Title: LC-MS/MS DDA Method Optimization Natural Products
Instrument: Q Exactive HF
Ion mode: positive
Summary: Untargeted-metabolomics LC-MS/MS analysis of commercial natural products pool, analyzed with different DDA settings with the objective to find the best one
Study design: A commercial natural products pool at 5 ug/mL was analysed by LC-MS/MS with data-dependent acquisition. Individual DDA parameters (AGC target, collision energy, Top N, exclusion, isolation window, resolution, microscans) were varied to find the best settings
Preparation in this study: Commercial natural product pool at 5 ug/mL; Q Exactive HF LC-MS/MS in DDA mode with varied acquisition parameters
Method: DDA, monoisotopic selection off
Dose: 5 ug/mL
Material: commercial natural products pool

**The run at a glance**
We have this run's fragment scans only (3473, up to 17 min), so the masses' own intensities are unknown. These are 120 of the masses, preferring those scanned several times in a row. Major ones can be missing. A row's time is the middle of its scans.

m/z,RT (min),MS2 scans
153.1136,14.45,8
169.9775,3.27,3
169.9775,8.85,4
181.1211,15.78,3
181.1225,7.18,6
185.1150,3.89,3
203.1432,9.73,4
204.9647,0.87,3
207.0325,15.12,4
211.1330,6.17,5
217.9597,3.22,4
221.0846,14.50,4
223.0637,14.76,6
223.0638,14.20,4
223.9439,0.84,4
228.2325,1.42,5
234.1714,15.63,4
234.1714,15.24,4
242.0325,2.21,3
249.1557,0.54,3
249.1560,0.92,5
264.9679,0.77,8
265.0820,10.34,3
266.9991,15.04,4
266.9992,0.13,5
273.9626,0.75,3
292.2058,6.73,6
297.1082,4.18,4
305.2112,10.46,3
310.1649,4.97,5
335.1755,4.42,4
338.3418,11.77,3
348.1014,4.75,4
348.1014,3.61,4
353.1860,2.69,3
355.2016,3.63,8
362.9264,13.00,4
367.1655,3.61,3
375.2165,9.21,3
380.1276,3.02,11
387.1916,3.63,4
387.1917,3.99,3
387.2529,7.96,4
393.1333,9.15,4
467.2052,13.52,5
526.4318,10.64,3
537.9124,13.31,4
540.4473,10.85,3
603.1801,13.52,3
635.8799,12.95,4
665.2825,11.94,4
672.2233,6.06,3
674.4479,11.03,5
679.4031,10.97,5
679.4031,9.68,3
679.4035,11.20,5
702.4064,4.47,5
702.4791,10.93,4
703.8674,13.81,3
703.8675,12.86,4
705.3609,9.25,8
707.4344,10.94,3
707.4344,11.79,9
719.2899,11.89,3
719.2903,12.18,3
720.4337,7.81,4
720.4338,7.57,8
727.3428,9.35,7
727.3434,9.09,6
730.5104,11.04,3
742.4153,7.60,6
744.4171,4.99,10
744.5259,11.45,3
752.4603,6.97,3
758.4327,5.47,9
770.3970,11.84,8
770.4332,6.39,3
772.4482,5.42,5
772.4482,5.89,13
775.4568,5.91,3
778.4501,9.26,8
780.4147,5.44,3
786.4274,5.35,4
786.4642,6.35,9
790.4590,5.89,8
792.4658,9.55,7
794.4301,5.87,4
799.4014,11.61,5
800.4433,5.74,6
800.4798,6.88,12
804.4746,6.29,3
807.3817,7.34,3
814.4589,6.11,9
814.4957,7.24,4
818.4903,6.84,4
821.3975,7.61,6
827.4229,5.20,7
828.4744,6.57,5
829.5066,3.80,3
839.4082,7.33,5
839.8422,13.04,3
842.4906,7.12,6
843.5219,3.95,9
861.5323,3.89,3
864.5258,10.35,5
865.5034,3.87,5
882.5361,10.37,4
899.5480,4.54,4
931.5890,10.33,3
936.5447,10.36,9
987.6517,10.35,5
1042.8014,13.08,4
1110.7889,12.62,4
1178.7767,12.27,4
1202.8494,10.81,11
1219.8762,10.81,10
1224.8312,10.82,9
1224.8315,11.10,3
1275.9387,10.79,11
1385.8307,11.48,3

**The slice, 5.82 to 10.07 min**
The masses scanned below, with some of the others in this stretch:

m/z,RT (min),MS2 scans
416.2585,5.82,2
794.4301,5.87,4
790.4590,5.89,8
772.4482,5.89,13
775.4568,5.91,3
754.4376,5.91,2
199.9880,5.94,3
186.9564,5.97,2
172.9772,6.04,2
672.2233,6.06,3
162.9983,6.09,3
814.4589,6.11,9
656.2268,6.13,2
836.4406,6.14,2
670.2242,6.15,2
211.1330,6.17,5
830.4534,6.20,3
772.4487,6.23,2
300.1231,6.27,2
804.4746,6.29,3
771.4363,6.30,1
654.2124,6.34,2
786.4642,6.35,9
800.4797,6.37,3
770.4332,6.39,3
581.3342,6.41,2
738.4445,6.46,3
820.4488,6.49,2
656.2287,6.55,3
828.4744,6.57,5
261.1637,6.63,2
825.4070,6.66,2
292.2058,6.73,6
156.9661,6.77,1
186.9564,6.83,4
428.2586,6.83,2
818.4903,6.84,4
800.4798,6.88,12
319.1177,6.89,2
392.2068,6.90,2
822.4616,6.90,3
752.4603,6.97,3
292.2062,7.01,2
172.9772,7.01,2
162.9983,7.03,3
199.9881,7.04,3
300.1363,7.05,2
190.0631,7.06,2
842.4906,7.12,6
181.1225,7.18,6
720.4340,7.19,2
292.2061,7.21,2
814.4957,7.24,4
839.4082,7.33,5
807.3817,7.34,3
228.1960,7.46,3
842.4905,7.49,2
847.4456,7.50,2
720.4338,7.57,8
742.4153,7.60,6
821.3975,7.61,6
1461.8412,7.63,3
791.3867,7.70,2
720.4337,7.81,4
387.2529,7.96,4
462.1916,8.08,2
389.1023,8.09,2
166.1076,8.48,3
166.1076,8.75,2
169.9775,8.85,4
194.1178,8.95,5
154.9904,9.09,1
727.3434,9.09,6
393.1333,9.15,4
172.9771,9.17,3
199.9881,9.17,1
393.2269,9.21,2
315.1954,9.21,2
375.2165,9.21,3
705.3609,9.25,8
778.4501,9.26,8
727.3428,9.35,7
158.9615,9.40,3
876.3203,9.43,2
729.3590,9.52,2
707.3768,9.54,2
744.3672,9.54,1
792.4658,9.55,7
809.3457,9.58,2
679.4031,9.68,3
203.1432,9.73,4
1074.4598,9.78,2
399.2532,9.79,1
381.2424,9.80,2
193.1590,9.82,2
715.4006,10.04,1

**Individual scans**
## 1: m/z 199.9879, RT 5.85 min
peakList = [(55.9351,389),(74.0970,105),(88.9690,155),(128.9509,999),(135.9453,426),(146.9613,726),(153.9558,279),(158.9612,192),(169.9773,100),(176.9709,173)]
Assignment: Likely inorganic or metal-containing ion.

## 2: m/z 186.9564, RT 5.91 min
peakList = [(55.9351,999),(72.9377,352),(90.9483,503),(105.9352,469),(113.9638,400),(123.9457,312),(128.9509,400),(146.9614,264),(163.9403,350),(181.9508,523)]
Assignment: Likely inorganic or metal-containing ion.

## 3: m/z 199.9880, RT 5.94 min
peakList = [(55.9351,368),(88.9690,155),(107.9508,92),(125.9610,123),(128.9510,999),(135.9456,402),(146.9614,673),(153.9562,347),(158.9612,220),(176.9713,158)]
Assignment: Likely inorganic or metal-containing ion.

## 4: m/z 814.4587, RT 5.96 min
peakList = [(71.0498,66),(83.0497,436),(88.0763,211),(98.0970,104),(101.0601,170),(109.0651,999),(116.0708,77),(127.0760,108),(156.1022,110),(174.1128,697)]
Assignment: Likely formula C41H67NO15 ([M+H]+, ion C41H68NO15+). Class: Carboxylic acids and derivatives.
Candidates for C41H67NO15 [M+H]+, with the chance of each:
  Leucomycin V, 3-acetate 4B-butanoate, CCCC(=O)OC1C(C)OC(OC2C(C)OC(OC3C(CC=O)CC(C)C(O)C=CC=CCC(C)OC(=O)CC(OC(C)=O)C3OC)C(O)C2N(C)C)CC1(C)O: 0.19
  midecamycin, CCC(=O)OC1CC(=O)OC(C)CC=CC=CC(O)C(C)CC(CC=O)C(OC2OC(C)C(OC3CC(C)(O)C(OC(=O)CC)C(C)O3)C(N(C)C)C2O)C1OC: 0.13
  CCCC(=O)OC1C(C)OC(OC2C(C)OC(OC3C(CC=O)CC(C)C(OC(C)=O)C=CC=CCC(C)OC(=O)CC(O)C3OC)C(O)C2N(C)C)CC1(C)O: 0.07
  COC1C(OC(C)=O)CC(=O)OC(C)CC=CC=CC(O)C(C)CC(CC=O)C1OC1OC(C)C(OC2CC(C)(O)C(OC(=O)C(C)C)C(C)O2)C(N(C)C)C1O (in silico): 0.07
  CCCC(=O)OC1(C)CC(OC2C(C)OC(OC3C(CC=O)CC(C)C(O)C=CC=CCC(C)OC(=O)CC(OC(C)=O)C3OC)C(O)C2N(C)C)OC(C)C1O: 0.06
  other: 0.48
Annotated peaks:
  m/z 174.1128 C8H16NO3+
  m/z 156.1022 C8H14NO2+
  m/z 127.0760 C7H11O2+
  m/z 116.0708 C5H10NO2+
  m/z 109.0651 C7H9O+
  m/z 101.0601 C5H9O2+
  m/z 98.0970 C6H12N+
  m/z 88.0763 C4H10NO+
  m/z 83.0497 C5H7O+
  m/z 71.0498 C4H7O+

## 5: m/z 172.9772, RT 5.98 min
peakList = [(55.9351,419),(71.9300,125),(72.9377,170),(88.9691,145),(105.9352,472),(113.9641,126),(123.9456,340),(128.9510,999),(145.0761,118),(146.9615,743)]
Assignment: Likely inorganic or metal-containing ion.

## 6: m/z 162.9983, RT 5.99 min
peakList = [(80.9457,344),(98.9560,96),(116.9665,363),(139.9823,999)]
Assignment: Likely inorganic or metal-containing ion.

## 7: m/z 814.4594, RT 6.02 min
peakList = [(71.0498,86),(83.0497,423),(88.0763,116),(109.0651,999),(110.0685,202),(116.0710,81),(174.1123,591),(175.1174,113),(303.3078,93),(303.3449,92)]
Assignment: Likely formula C41H67NO15 ([M+H]+, ion C41H68NO15+).
Candidates for C41H67NO15 [M+H]+, with the chance of each:
  Leucomycin V, 3-acetate 4B-butanoate, CCCC(=O)OC1C(C)OC(OC2C(C)OC(OC3C(CC=O)CC(C)C(O)C=CC=CCC(C)OC(=O)CC(OC(C)=O)C3OC)C(O)C2N(C)C)CC1(C)O: 0.19
  midecamycin, CCC(=O)OC1CC(=O)OC(C)CC=CC=CC(O)C(C)CC(CC=O)C(OC2OC(C)C(OC3CC(C)(O)C(OC(=O)CC)C(C)O3)C(N(C)C)C2O)C1OC: 0.13
  CCCC(=O)OC1C(C)OC(OC2C(C)OC(OC3C(CC=O)CC(C)C(OC(C)=O)C=CC=CCC(C)OC(=O)CC(O)C3OC)C(O)C2N(C)C)CC1(C)O: 0.07
  COC1C(OC(C)=O)CC(=O)OC(C)CC=CC=CC(O)C(C)CC(CC=O)C1OC1OC(C)C(OC2CC(C)(O)C(OC(=O)C(C)C)C(C)O2)C(N(C)C)C1O (in silico): 0.07
  CCCC(=O)OC1(C)CC(OC2C(C)OC(OC3C(CC=O)CC(C)C(O)C=CC=CCC(C)OC(=O)CC(OC(C)=O)C3OC)C(O)C2N(C)C)OC(C)C1O: 0.06
  other: 0.48
Annotated peaks:
  m/z 174.1123 C8H16NO3+
  m/z 116.0710 C5H10NO2+
  m/z 109.0651 C7H9O+
  m/z 88.0763 C4H10NO+
  m/z 83.0497 C5H7O+
  m/z 71.0498 C4H7O+

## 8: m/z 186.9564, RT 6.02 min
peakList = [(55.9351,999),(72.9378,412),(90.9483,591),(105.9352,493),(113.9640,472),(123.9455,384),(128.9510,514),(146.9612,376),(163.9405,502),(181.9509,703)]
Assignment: Likely inorganic or metal-containing ion.

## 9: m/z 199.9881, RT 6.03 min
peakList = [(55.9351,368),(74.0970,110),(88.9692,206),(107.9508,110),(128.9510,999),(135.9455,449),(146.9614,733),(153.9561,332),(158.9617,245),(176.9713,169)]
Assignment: Likely inorganic or metal-containing ion.

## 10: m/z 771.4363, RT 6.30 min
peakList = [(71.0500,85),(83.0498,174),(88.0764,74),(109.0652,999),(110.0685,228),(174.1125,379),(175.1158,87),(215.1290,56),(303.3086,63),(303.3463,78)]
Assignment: Likely formula C39H63NO14 ([M+H]+, ion C39H64NO14+). The selected precursor is its M+1 isotope peak.

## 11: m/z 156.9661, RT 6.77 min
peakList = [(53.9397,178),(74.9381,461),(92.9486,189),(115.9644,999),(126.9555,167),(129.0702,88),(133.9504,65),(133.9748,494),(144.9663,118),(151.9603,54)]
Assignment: Likely inorganic or metal-containing ion.

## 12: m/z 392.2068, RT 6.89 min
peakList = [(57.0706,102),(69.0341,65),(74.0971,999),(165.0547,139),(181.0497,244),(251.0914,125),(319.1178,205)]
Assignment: Formula only (level 4): ion C21H30NO6+; adduct uncertain.
Annotated peaks:
  m/z 319.1178 C17H19O6+ (loss of C4H11N)
  m/z 251.0914 C13H15O5+
  m/z 181.0497 C9H9O4+
  m/z 165.0547 C9H9O3+
  m/z 69.0341 C4H5O+
  m/z 57.0706 C4H9+

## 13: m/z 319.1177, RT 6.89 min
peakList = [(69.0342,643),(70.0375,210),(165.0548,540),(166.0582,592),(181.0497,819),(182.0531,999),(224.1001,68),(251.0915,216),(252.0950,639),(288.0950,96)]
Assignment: Tentatively Dechlorogriseofulvin, COC1=CC(=O)CC(C)C12Oc1cc(OC)cc(OC)c1C2=O (C17H18O6, [M+H]+). Much of the strong signal is not assigned to this ion.

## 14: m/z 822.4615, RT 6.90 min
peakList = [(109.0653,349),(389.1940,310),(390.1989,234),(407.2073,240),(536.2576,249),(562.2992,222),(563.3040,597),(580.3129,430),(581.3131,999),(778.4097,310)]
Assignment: The ion is C41H69NNaO14+.
Annotated peaks:
  m/z 580.3129 C30H46NO10+
  m/z 563.3040 C25H48NaO12+
  m/z 562.2992 C28H45NNaO9+
  m/z 407.2073 C22H31O7+
  m/z 389.1940 C20H30NaO6+
  m/z 109.0653 C7H9O+

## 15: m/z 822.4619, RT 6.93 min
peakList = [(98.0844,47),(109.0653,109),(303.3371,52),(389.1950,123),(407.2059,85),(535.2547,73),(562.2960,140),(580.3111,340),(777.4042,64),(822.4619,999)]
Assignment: [M+Na]+ of C41H69NO14; a weak lead is Leucomycin A13, CCCCCC(=O)OC1C(C)OC(OC2C(C)OC(OC3C(CC=O)CC(C)C(O)C=CC=CCC(C)OC(=O)CC(O)C3OC)C(O)C2N(C)C)CC1(C)O or something close to it.
Candidates for C41H69NO14 [M+Na]+, with the chance of each:
  Leucomycin A13, CCCCCC(=O)OC1C(C)OC(OC2C(C)OC(OC3C(CC=O)CC(C)C(O)C=CC=CCC(C)OC(=O)CC(O)C3OC)C(O)C2N(C)C)CC1(C)O: 0.27
  COC1C(O)CC(=O)OC(C)CC=CC=CC(O)C(C)CC(CC=O)C1OC1OC(C)C(OC2CC(C)(O)C(OC(=O)CCC(C)C)C(C)O2)C(N(C)C)C1O: 0.11
  CCCCC(=O)OC1C(C)OC(OC2C(C)OC(OC3C(CC=O)CC(C)C(O)C=CC=CCC(C)OC(=O)CC(O)C3OC)C(O)C2N(C)C)CC1(C)OC: 0.09
  COC1C(O)CC(=O)OC(C)CC=CC=CC(O)C(C)CC(CC=O)C1OC1OC(C)C(OC2CC(C)(OC)C(OC(=O)CC(C)C)C(C)O2)C(N(C)C)C1O: 0.05
  CCCCCC(=O)OC1(C)CC(OC2C(C)OC(OC3C(CC=O)CC(C)C(O)C=CC=CCC(C)OC(=O)CC(O)C3OC)C(O)C2N(C)C)OC(C)C1O: 0.04
  other: 0.44
Annotated peaks:
  m/z 822.4619 C41H69NNaO14+ (precursor)
  m/z 777.4042 C39H62NaO14+ (loss of C2H7N)
  m/z 535.2547 C28H39O10+
  m/z 407.2059 C20H32NaO7+
  m/z 389.1950 C20H30NaO6+
  m/z 109.0653 C7H9O+

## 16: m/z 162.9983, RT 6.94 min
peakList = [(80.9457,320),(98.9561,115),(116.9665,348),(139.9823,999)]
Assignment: Likely inorganic or metal-containing ion.

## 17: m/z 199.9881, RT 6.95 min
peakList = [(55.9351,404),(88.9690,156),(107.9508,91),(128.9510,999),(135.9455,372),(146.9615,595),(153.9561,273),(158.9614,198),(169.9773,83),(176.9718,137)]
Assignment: Likely inorganic or metal-containing ion.

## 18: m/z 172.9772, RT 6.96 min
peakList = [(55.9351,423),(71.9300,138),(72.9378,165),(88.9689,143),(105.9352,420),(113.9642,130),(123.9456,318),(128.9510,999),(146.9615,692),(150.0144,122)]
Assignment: Likely inorganic or metal-containing ion.

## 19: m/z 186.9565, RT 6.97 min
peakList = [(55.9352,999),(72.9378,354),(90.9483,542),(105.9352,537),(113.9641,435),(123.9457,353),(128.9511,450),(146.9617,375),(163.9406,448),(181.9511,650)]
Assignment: Likely inorganic or metal-containing ion.

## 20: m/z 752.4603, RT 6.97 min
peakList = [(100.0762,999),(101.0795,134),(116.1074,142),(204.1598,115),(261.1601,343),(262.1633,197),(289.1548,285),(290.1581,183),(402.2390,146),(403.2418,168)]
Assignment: [M+H]+ of C41H61N5O8; a weak lead is CC(C)CC(NC(=O)C(Cc1ccccc1)NC(=O)C(CC(C)(C)C)NC(=O)C(CCc1ccccc1)NC(=O)CN1CCOCC1)C(=O)C(C)(O)CO or something close to it.
Annotated peaks:
  m/z 403.2418 C31H31+
  m/z 402.2390 C22H32N3O4+
  m/z 289.1548 C16H21N2O3+
  m/z 261.1601 C15H21N2O2+
  m/z 204.1598 C10H22NO3+
  m/z 116.1074 C6H14NO+
  m/z 100.0762 C5H10NO+

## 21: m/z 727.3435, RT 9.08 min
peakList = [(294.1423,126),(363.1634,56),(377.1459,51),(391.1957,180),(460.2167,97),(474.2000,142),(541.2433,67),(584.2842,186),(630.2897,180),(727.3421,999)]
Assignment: [M+Na]+ of C37H48N6O8; a weak lead is Antibiotic A-54556B, CC=CC=CC=CC(=O)NC(Cc1ccccc1)C(=O)NC1COC(=O)C2CCCN2C(=O)C(C)NC(=O)C(C)N(C)C(=O)C2CCCN2C1=O or something close to it.
Annotated peaks:
  m/z 727.3421 C37H48N6NaO8+ (precursor)
  m/z 630.2897 C32H41N5NaO7+ (loss of C5H7NO)
  m/z 584.2842 C31H39N5NaO5+
  m/z 541.2433 C29H34N4NaO5+
  m/z 460.2167 C20H31N5NaO6+
  m/z 391.1957 C17H28N4NaO5+
  m/z 377.1459 C17H21N4O6+
  m/z 363.1634 C12H23N6O7+

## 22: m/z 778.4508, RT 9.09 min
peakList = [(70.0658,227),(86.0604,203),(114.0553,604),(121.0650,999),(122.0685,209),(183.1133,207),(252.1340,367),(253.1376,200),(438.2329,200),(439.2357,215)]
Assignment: Small ions: 121.0650 C8H9O+, 114.0553 C5H8NO2+, 86.0604 C4H8NO+. Formula: undetermined. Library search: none.

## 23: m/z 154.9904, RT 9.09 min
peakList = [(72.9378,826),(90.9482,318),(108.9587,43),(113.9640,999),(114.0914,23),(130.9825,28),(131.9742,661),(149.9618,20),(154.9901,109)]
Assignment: Likely inorganic or metal-containing ion.

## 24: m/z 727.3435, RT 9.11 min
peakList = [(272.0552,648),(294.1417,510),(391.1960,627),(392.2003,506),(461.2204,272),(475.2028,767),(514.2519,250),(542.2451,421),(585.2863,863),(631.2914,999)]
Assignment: [M+Na]+ of C37H48N6O8; a weak lead is Antibiotic A-54556B, CC=CC=CC=CC(=O)NC(Cc1ccccc1)C(=O)NC1COC(=O)C2CCCN2C(=O)C(C)NC(=O)C(C)N(C)C(=O)C2CCCN2C1=O or something close to it. Class: Peptidomimetics.
Annotated peaks:
  m/z 542.2451 C35H32N3O3+
  m/z 391.1960 C17H28N4NaO5+
  m/z 294.1417 C9H20N5O6+

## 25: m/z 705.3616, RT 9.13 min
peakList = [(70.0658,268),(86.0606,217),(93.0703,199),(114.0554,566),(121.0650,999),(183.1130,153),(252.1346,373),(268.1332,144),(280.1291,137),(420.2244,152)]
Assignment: [M+H]+ of C37H48N6O8; a weak lead is Antibiotic A-54556B, CC=CC=CC=CC(=O)NC(Cc1ccccc1)C(=O)NC1COC(=O)C2CCCN2C(=O)C(C)NC(=O)C(C)N(C)C(=O)C2CCCN2C1=O or something close to it.
Annotated peaks:
  m/z 420.2244 C20H30N5O5+
  m/z 280.1291 C13H18N3O4+
  m/z 268.1332 C17H18NO2+
  m/z 252.1346 C12H18N3O3+
  m/z 183.1130 C9H15N2O2+
  m/z 121.0650 C8H9O+
  m/z 114.0554 C5H8NO2+
  m/z 93.0703 C7H9+
  m/z 86.0606 C4H8NO+
  m/z 70.0658 C4H8N+

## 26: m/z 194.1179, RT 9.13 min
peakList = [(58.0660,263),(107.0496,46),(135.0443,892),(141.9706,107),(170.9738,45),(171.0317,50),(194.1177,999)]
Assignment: Tentatively (4-carboxyphenyl)methyl-trimethylazanium, C[N+](C)(C)Cc1ccc(C(=O)O)cc1 (C11H16NO2, [M]+).
Candidates for C11H16NO2 [M]+, with the chance of each:
  (4-carboxyphenyl)methyl-trimethylazanium, C[N+](C)(C)Cc1ccc(C(=O)O)cc1: 0.57
  (3-carboxyphenyl)methyl-trimethylazanium, C[N+](C)(C)Cc1cccc(C(=O)O)c1: 0.06
  other: 0.37
Annotated peaks:
  m/z 194.1177 C11H16NO2+ (precursor)
  m/z 135.0443 C8H7O2+ (loss of C3H9N)
  m/z 107.0496 C7H7O+ (loss of C4H9NO)
  m/z 58.0660 C3H8N+

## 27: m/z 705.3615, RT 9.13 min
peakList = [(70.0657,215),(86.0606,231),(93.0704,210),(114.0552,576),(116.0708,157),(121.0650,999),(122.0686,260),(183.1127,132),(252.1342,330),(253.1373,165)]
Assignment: [M+H]+ of C37H48N6O8; a weak lead is Antibiotic A-54556B, CC=CC=CC=CC(=O)NC(Cc1ccccc1)C(=O)NC1COC(=O)C2CCCN2C(=O)C(C)NC(=O)C(C)N(C)C(=O)C2CCCN2C1=O or something close to it.
Annotated peaks:
  m/z 252.1342 C12H18N3O3+
  m/z 183.1127 C9H15N2O2+
  m/z 121.0650 C8H9O+
  m/z 116.0708 C5H10NO2+
  m/z 114.0552 C5H8NO2+
  m/z 93.0704 C7H9+
  m/z 86.0606 C4H8NO+
  m/z 70.0657 C4H8N+

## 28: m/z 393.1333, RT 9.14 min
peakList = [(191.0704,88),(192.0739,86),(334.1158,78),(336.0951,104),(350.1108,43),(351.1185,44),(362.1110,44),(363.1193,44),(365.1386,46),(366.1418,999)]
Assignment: The ion is C23H21O6+. A better scan would help confirm this. Much of the strong signal is not assigned to this ion.

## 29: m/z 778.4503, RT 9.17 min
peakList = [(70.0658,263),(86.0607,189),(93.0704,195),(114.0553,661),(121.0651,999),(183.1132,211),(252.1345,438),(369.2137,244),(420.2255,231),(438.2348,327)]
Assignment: Small ions: 121.0651 C8H9O+, 114.0553 C5H8NO2+, 93.0704 C7H9+, 86.0607 C4H8NO+. Formula: undetermined. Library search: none.

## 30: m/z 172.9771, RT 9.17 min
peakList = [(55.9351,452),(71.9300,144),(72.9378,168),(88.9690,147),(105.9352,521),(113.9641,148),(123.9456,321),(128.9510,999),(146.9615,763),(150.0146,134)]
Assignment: Likely inorganic or metal-containing ion.

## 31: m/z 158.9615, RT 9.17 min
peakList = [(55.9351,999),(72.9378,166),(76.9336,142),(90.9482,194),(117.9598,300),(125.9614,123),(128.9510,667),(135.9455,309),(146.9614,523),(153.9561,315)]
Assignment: Likely salt cluster ion.

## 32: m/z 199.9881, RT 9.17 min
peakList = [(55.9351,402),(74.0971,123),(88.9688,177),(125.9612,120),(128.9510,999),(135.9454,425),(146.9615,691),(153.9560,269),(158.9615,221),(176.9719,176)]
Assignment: Likely inorganic or metal-containing ion.

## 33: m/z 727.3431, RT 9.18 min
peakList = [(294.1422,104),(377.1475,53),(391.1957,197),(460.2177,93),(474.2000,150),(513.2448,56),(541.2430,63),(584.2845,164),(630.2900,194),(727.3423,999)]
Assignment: [M+Na]+ of C37H48N6O8; a weak lead is Antibiotic A-54556B, CC=CC=CC=CC(=O)NC(Cc1ccccc1)C(=O)NC1COC(=O)C2CCCN2C(=O)C(C)NC(=O)C(C)N(C)C(=O)C2CCCN2C1=O or something close to it.
Annotated peaks:
  m/z 727.3423 C37H48N6NaO8+ (precursor)
  m/z 630.2900 C32H41N5NaO7+ (loss of C5H7NO)
  m/z 584.2845 C31H39N5NaO5+
  m/z 460.2177 C20H31N5NaO6+
  m/z 391.1957 C17H28N4NaO5+
  m/z 377.1475 C20H22N2NaO4+

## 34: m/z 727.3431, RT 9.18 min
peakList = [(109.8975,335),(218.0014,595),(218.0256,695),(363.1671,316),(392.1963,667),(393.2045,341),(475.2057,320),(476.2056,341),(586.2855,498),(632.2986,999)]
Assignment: [M+Na]+ of C37H48N6O8; a weak lead is Antibiotic A-54556B, CC=CC=CC=CC(=O)NC(Cc1ccccc1)C(=O)NC1COC(=O)C2CCCN2C(=O)C(C)NC(=O)C(C)N(C)C(=O)C2CCCN2C1=O or something close to it. A better scan would help confirm this.
Annotated peaks:
  m/z 632.2986 C35H42N3O8+ (loss of C2H6N3Na)
  m/z 586.2855 C27H41N5NaO8+
  m/z 475.2057 C22H32N2NaO8+
  m/z 363.1671 C17H23N4O5+

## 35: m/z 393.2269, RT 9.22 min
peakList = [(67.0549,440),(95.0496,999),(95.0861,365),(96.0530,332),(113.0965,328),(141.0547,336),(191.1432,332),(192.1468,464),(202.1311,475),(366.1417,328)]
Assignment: The ion is C22H33O6+.
Candidates for C22H34O7 [M+H-H2O]+, with the chance of each:
  Forskolin, C=CC1(C)CC(=O)C2(O)C(C)(O1)C(OC(C)=O)C(O)C1C(C)(C)CCC(O)C12C: 0.26
  Isoforskolin, C=CC1(C)CC(=O)C2(O)C(C)(O1)C(O)C(OC(C)=O)C1C(C)(C)CCC(O)C12C: 0.07
  other: 0.67
Annotated peaks:
  m/z 191.1432 C13H19O+
  m/z 141.0547 C7H9O3+
  m/z 113.0965 C7H13O+
  m/z 95.0861 C7H11+
  m/z 95.0496 C6H7O+
  m/z 67.0549 C5H7+

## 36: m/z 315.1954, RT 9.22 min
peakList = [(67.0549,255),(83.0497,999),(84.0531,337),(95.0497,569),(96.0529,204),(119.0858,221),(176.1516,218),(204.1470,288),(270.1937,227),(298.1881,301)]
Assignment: Tentative composition C20H27O3+. Much of the strong signal is not assigned to this ion.

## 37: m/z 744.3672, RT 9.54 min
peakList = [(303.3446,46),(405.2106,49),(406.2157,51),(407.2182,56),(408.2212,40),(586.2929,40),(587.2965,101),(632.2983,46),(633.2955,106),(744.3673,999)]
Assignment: Formula only (level 4): C40H47F2N7O5, [M+H]+.
Annotated peaks:
  m/z 744.3673 C40H48F2N7O5+ (precursor)
  m/z 633.2955 C37H39N5O5+•
  m/z 632.2983 C39H38F2N4O2+•
  m/z 586.2929 C38H36F2N4+•
  m/z 405.2106 C21H27F2N4O2+

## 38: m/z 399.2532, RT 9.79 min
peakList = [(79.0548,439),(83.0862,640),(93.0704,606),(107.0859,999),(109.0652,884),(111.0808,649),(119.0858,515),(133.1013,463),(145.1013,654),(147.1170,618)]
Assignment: The ion is C25H35O4+.
Annotated peaks:
  m/z 147.1170 C11H15+
  m/z 145.1013 C11H13+
  m/z 133.1013 C10H13+
  m/z 119.0858 C9H11+
  m/z 111.0808 C7H11O+
  m/z 109.0652 C7H9O+
  m/z 107.0859 C8H11+
  m/z 93.0704 C7H9+
  m/z 83.0862 C6H11+
  m/z 79.0548 C6H7+

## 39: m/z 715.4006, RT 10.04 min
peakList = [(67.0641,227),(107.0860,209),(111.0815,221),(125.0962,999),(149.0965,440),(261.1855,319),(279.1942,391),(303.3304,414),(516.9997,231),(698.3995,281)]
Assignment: Small ions: 149.0965 C10H13O+, 125.0962 C8H13O+, 107.0860 C8H11+. Formula: undetermined. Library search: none.

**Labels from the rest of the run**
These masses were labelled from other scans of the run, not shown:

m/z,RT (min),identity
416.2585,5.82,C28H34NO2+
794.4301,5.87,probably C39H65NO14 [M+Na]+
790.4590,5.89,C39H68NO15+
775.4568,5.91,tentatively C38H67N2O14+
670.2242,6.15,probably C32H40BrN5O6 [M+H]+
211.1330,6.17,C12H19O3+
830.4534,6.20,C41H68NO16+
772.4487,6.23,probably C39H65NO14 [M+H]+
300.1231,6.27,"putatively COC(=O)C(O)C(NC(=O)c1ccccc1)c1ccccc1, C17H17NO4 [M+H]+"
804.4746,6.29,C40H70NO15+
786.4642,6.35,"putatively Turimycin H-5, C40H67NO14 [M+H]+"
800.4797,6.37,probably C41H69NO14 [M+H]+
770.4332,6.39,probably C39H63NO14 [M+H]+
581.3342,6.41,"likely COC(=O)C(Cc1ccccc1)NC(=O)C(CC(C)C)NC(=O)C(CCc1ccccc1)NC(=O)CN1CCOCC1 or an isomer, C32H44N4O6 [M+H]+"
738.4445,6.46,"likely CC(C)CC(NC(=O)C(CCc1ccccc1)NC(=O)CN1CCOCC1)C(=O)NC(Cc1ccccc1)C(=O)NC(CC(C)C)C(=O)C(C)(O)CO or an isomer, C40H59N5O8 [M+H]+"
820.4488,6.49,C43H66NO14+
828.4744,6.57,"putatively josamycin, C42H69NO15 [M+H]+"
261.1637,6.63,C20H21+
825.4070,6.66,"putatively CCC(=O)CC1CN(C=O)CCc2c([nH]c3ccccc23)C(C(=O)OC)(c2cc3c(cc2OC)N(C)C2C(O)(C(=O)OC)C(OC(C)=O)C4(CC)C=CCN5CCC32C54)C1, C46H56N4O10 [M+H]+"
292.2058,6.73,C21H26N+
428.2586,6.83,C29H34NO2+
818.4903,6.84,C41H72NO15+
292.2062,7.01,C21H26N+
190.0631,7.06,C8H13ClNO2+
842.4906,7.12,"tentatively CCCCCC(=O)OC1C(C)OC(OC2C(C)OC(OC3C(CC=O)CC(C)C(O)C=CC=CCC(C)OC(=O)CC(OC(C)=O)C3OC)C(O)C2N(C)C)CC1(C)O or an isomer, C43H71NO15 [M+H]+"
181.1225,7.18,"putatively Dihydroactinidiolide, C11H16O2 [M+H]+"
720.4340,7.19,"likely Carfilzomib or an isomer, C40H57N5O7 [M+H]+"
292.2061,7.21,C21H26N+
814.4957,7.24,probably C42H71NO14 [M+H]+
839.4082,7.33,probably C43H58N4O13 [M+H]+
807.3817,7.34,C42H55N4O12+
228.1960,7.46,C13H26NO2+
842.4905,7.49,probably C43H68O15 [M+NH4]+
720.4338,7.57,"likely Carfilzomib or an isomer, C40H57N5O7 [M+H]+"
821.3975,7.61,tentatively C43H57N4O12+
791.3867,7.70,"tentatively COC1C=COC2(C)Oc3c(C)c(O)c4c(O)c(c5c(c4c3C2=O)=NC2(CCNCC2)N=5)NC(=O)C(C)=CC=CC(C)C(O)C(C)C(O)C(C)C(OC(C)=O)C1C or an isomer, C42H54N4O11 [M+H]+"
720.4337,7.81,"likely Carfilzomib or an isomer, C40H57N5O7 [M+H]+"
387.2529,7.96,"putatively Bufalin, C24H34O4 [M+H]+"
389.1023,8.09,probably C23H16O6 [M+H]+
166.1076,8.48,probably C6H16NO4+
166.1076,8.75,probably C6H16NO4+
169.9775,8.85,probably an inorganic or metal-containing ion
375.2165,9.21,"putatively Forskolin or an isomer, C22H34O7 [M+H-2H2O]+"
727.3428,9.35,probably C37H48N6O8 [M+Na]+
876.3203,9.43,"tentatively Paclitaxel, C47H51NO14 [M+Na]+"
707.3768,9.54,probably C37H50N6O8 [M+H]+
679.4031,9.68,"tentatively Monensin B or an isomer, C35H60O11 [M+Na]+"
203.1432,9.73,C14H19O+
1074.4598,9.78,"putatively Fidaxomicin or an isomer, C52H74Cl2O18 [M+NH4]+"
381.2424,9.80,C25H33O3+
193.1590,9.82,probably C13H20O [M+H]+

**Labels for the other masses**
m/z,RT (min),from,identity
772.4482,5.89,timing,probably [M+H]+ of the molecule that gives 794.4301 (C39H65NO14)
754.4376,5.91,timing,probably [M+H-H2O]+ of the molecule that gives 794.4301 (C39H65NO14)
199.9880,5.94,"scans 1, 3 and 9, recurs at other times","probably an inorganic or metal-containing ion (perhaps background, or a peak's tail)"
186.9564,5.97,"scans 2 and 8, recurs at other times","probably an inorganic or metal-containing ion (perhaps background, or a peak's tail)"
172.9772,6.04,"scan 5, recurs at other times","probably an inorganic or metal-containing ion (perhaps background, or a peak's tail)"
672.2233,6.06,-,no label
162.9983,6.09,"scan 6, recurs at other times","probably an inorganic or metal-containing ion (perhaps background, or a peak's tail)"
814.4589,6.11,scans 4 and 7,probably C41H67NO15 [M+H]+
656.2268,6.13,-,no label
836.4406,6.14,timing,probably [M+Na]+ of the molecule that gives 814.4589 (C41H67NO15)
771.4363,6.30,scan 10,perhaps an isotope peak of C39H64NO14+
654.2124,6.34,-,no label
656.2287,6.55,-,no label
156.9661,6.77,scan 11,probably an inorganic or metal-containing ion
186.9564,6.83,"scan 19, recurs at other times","probably an inorganic or metal-containing ion (perhaps background, or a peak's tail)"
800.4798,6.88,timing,probably [M+H]+ of the molecule that gives 822.4616 (tentatively Leucomycin A13 or an isomer)
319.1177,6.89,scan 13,"tentatively Dechlorogriseofulvin, C17H18O6 [M+H]+ (the spectrum may be mixed)"
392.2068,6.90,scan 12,C21H30NO6+
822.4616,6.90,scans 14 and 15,"tentatively Leucomycin A13 or an isomer, C41H69NO14 [M+Na]+"
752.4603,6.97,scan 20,"tentatively CC(C)CC(NC(=O)C(Cc1ccccc1)NC(=O)C(CC(C)(C)C)NC(=O)C(CCc1ccccc1)NC(=O)CN1CCOCC1)C(=O)C(C)(O)CO or an isomer, C41H61N5O8 [M+H]+"
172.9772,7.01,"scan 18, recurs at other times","probably an inorganic or metal-containing ion (perhaps background, or a peak's tail)"
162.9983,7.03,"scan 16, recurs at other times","probably an inorganic or metal-containing ion (perhaps background, or a peak's tail)"
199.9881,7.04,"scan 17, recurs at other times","probably an inorganic or metal-containing ion (perhaps background, or a peak's tail)"
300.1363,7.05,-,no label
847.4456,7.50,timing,probably [M+Na]+ of the molecule that gives 842.4905 (C43H68O15)
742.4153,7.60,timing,probably [M+Na]+ of the molecule that gives 720.4338 (likely Carfilzomib or an isomer)
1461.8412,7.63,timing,probably [2M+Na]+ of the molecule that gives 720.4338 (likely Carfilzomib or an isomer)
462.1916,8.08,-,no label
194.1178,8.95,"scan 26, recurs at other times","tentatively (4-carboxyphenyl)methyl-trimethylazanium, C11H16NO2 [M]+, usually a lab contaminant (perhaps background, or a peak's tail)"
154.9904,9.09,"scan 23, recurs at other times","probably an inorganic or metal-containing ion (perhaps background, or a peak's tail)"
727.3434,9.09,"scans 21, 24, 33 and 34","tentatively Antibiotic A-54556B or an isomer, C37H48N6O8 [M+Na]+"
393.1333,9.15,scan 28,probably C23H21O6+ (the spectrum may be mixed)
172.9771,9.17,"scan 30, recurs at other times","probably an inorganic or metal-containing ion (perhaps background, or a peak's tail)"
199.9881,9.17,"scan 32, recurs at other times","probably an inorganic or metal-containing ion (perhaps background, or a peak's tail)"
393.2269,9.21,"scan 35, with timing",probably [M+H-H2O]+ of the molecule that gives 375.2165 (putatively Forskolin or an isomer)
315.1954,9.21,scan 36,tentatively C20H27O3+ (the spectrum may be mixed)
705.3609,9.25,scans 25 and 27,"tentatively Antibiotic A-54556B or an isomer, C37H48N6O8 [M+H]+"
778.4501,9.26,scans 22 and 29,no label
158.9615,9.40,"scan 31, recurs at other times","probably a salt cluster ion (perhaps background, or a peak's tail)"
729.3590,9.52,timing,probably [M+Na]+ of the molecule that gives 707.3768 (C37H50N6O8)
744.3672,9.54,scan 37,probably C40H47F2N7O5 [M+H]+
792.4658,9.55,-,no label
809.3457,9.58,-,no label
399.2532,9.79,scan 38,C25H35O4+
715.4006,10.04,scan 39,no label

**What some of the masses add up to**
- At 5.87 min, 3 masses probably come from one molecule, C39H65NO14: 794.4301 [M+Na]+, 772.4482 [M+H]+ and 754.4376 [M+H-H2O]+.
- At 6.11 min, 2 masses probably come from one molecule, C41H67NO15: 814.4589 [M+H]+ and 836.4406 [M+Na]+.
- At 6.90 min, 2 masses probably come from one molecule, tentatively Leucomycin A13 or an isomer (C41H69NO14): 822.4616 [M+Na]+ and 800.4798 [M+H]+.
- At 7.49 min, 2 masses probably come from one molecule, C43H68O15: 842.4905 [M+NH4]+ and 847.4456 [M+Na]+.
- At 7.57 min, 3 masses probably come from one molecule, likely Carfilzomib or an isomer (C40H57N5O7): 720.4338 [M+H]+, 742.4153 [M+Na]+ and 1461.8412 [2M+Na]+.
- At 9.21 min, 2 masses probably come from one molecule, putatively Forskolin or an isomer (C22H34O7): 375.2165 [M+H-2H2O]+ and 393.2269 [M+H-H2O]+.
- At 9.54 min, 2 masses probably come from one molecule, C37H50N6O8: 707.3768 [M+H]+ and 729.3590 [M+Na]+.